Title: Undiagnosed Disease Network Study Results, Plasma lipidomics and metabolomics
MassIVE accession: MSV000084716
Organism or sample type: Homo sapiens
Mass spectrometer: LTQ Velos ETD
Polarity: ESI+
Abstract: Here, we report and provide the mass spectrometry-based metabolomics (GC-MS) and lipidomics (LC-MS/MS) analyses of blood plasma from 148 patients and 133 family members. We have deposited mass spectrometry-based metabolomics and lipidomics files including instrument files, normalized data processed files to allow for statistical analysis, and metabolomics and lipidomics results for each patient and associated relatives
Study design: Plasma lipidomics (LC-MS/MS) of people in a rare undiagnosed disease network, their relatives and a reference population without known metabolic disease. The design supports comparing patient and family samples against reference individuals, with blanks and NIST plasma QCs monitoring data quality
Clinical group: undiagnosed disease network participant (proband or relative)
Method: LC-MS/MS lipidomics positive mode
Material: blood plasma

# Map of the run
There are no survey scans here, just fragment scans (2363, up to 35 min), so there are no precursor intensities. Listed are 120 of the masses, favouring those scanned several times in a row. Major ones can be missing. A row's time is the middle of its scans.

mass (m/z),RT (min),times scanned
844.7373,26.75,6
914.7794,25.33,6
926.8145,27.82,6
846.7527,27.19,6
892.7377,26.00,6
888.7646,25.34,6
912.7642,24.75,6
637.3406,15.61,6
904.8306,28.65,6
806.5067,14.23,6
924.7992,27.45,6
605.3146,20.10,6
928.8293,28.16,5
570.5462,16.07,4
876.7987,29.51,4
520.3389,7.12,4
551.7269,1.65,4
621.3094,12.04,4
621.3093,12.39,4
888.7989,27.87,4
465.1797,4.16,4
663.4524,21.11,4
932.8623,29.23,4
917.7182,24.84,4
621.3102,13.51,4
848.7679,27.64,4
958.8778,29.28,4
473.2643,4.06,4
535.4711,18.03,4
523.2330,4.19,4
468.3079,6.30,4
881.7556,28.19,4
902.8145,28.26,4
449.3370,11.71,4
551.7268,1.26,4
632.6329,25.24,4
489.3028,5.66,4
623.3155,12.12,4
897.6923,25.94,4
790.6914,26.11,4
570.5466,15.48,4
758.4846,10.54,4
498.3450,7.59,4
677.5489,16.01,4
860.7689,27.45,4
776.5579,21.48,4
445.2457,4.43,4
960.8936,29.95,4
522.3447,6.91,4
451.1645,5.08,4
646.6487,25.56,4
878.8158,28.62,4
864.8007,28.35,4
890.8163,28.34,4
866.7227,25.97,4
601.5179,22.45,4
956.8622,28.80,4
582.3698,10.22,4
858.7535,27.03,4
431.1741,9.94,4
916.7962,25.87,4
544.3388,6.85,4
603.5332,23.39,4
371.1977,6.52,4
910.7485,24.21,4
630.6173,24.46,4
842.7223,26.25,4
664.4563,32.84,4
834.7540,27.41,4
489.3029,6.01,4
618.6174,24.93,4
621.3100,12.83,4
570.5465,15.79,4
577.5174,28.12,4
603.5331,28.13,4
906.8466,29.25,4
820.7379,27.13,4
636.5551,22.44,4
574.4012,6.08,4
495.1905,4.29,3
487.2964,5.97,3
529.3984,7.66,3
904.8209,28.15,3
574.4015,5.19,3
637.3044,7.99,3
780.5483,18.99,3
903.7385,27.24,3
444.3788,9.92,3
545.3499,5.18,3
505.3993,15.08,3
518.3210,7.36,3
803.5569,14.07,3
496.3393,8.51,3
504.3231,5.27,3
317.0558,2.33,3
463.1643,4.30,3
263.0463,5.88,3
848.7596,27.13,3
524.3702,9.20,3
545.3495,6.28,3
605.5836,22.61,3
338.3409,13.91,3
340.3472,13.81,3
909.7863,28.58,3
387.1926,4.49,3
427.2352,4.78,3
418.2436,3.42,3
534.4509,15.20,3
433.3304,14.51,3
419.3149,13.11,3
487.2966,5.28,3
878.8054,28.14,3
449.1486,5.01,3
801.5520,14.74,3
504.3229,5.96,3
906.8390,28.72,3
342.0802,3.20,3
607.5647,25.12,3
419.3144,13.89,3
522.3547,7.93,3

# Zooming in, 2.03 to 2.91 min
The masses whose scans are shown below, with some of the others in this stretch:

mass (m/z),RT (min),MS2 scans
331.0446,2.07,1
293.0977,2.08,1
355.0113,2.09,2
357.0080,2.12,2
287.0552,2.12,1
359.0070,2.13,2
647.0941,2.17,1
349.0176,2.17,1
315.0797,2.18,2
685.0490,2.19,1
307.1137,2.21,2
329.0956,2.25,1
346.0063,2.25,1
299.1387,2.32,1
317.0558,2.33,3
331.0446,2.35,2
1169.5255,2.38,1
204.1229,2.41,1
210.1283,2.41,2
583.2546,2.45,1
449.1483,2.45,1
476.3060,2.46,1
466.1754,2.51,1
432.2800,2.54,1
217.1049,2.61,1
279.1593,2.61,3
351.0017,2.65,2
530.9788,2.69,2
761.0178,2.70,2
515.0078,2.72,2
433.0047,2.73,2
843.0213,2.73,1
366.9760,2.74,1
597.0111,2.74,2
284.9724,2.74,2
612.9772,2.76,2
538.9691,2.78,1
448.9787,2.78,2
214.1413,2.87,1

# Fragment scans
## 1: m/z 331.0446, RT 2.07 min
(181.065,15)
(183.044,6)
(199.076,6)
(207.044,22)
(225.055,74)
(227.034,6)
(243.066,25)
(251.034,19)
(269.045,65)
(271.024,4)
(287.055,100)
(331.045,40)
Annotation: Formula only (level 4): ion C16H11O8+; adduct uncertain.
Peak formulas, by exact mass: m/z 331.045 C16H11O8+ (precursor); m/z 287.055 C15H11O6+; m/z 269.045 C15H9O5+; m/z 243.066 C14H11O4+; m/z 227.034 C13H7O4+; m/z 225.055 C14H9O3+; m/z 199.076 C13H11O2+; m/z 183.044 C12H7O2+; m/z 181.065 C13H9O+

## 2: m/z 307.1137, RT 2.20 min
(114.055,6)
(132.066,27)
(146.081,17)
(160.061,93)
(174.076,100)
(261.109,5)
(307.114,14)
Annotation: Ion C11H19N2O8+, likely [M+H]+ of C11H18N2O8; structure open. Class: Carboxylic acids and derivatives.
Structure candidates for C11H18N2O8 [M+H]+, most likely first: CC(C(=O)O)N(CCN(CC(=O)O)CC(=O)O)CC(=O)O 14%; COC(=O)CN(CCN(CC(=O)O)CC(=O)O)CC(=O)O (in silico) 4%; CC(CN(CC(=O)O)CC(=O)O)N(CC(=O)O)CC(=O)O 3%; none of these 79%
Peak formulas, by exact mass: m/z 307.114 C11H19N2O8+ (precursor); m/z 261.109 C10H17N2O6+; m/z 174.076 C7H12NO4+; m/z 160.061 C6H10NO4+; m/z 146.081 C6H12NO3+; m/z 132.066 C5H10NO3+; m/z 114.055 C5H8NO2+

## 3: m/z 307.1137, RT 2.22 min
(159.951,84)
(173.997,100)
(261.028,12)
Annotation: Ion formula C11H19N2O8+; adduct and structure open. This scan alone may not settle the call. Much of the strong signal is not assigned to this ion.

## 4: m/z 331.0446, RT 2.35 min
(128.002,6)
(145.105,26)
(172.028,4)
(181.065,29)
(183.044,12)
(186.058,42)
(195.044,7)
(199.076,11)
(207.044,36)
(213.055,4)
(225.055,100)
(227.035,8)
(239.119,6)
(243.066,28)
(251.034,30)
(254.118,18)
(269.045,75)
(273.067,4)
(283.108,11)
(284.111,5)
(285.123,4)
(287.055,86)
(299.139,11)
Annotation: Precursor loses CO2 to 287.055. Tentative formulas, best first: C16H11O8+, score 0.84. Assuming C16H11O8+: assigned ions: 287.055 C15H11O6+, 269.045 C15H9O5+, 243.066 C14H11O4+, 227.035 C13H7O4+, 225.055 C14H9O3+, 213.055 C13H9O3+, 199.076 C13H11O2+, 195.044 C13H7O2+, 183.044 C12H7O2+, 181.065 C13H9O+. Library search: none.

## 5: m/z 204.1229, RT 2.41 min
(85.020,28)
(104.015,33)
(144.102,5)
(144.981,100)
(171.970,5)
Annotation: Best ion formula, uncertain: C9H18NO4+. This scan alone may not settle the call. Much of the strong signal is not assigned to this ion.

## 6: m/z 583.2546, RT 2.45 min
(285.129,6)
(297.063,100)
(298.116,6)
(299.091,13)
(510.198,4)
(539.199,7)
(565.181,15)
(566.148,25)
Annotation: Best ion formula, uncertain: C33H35N4O6+. This scan alone may not settle the call.
Peak formulas, by exact mass: m/z 299.091 C17H15O5+; m/z 297.063 C16H11NO5+•

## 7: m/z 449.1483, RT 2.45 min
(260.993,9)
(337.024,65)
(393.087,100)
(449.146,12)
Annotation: Precursor loses C4H8 to 393.087. Tentative formulas, best first: C19H31O8P2+, score 0.41; C24H27NaO5P+, score 0.11. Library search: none.

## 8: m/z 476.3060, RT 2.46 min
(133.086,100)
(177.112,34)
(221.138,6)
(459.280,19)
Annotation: [M+NH4]+ of C20H42O11, probably decaethylene glycol, OCCOCCOCCOCCOCCOCCOCCOCCOCCOCCO. Class: Organooxygen compounds.
Structure candidates for C20H42O11 [M+NH4]+, most likely first: decaethylene glycol, OCCOCCOCCOCCOCCOCCOCCOCCOCCOCCO 87%; none of these 13%
Peak formulas, by exact mass: m/z 459.280 C20H43O11+; m/z 221.138 C10H21O5+ from *CCOCCOCCOCCOCCO; m/z 177.112 C8H17O4+ from *CCOCCOCCOCCO; m/z 133.086 C6H13O3+ from *CCOCCOCCO

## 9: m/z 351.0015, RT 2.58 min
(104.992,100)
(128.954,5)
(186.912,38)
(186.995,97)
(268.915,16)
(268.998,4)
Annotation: Probably not a sample metabolite as such: salt cluster ion, C8H12O8Na5+.

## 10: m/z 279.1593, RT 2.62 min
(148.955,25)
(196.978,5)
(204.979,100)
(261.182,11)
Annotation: Best ion formula, uncertain: C16H23O4+. This scan alone may not settle the call. Much of the strong signal is not assigned to this ion.

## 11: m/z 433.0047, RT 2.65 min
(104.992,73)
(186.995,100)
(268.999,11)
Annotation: Probably not a sample metabolite as such: salt cluster ion, C10H15O10Na6+.

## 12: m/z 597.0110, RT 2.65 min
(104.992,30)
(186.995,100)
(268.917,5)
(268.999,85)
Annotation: Probably not a sample metabolite as such: salt cluster ion, C14H21O14Na8+.

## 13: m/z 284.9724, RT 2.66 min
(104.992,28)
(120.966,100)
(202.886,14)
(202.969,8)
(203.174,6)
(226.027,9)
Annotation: Reads as inorganic or metal-containing ion.

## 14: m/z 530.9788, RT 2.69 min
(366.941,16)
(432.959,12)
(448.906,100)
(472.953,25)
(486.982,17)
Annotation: Reads as inorganic or metal-containing ion. This scan alone may not settle the call.

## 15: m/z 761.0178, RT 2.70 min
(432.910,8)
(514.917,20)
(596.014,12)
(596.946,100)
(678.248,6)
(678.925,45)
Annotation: Probably not a sample metabolite as such: salt cluster ion, C18H27O18Na10+. This scan alone may not settle the call.

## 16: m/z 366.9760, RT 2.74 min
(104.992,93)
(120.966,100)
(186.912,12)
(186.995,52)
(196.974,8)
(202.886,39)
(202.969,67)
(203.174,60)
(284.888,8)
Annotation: Probably not a sample metabolite as such: salt cluster ion, C8H12O8Na4K+.

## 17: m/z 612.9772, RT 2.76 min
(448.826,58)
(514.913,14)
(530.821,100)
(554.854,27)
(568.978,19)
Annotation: Reads as inorganic or metal-containing ion.

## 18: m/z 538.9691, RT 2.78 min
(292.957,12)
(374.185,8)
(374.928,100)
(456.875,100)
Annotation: Reads as inorganic or metal-containing ion.

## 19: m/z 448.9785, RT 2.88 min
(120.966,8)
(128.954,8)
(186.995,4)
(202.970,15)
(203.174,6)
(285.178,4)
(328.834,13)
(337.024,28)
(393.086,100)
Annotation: Reads as inorganic or metal-containing ion. This scan alone may not settle the call.

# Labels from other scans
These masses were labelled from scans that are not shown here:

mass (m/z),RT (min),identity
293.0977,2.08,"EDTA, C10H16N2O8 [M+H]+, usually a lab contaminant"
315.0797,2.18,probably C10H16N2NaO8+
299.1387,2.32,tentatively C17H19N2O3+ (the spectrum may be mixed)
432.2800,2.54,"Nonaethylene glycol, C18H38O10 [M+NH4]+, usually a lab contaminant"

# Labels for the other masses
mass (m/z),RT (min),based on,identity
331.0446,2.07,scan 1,C16H11O8+
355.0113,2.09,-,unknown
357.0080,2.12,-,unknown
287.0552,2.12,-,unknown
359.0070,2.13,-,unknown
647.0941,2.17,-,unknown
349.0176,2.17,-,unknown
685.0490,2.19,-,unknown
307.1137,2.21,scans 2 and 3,probably C11H18N2O8 [M+H]+
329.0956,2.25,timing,probably [M+Na]+ of the molecule that gives 307.1137 (C11H18N2O8)
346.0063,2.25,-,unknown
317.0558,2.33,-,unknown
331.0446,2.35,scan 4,unknown
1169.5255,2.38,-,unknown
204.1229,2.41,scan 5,tentatively C9H18NO4+ (the spectrum may be mixed)
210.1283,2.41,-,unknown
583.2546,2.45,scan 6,tentatively C33H35N4O6+
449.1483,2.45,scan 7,unknown
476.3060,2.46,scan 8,"likely decaethylene glycol, C20H42O11 [M+NH4]+, usually a lab contaminant"
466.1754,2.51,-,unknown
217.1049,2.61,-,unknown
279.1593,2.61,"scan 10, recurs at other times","tentatively C16H23O4+ (the spectrum may be mixed) (perhaps background, or a peak's tail)"
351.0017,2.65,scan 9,probably a salt cluster ion
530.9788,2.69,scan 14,probably an inorganic or metal-containing ion
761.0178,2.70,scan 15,probably a salt cluster ion
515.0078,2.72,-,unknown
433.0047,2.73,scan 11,probably a salt cluster ion
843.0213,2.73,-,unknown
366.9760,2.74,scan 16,probably a salt cluster ion
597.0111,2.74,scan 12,probably a salt cluster ion
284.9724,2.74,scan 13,probably an inorganic or metal-containing ion
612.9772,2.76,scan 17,probably an inorganic or metal-containing ion
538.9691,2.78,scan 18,probably an inorganic or metal-containing ion
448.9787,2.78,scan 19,probably an inorganic or metal-containing ion
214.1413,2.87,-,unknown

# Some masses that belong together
- At 2.21 min, 2 masses probably come from one molecule, C11H18N2O8: 307.1137 [M+H]+ and 329.0956 [M+Na]+.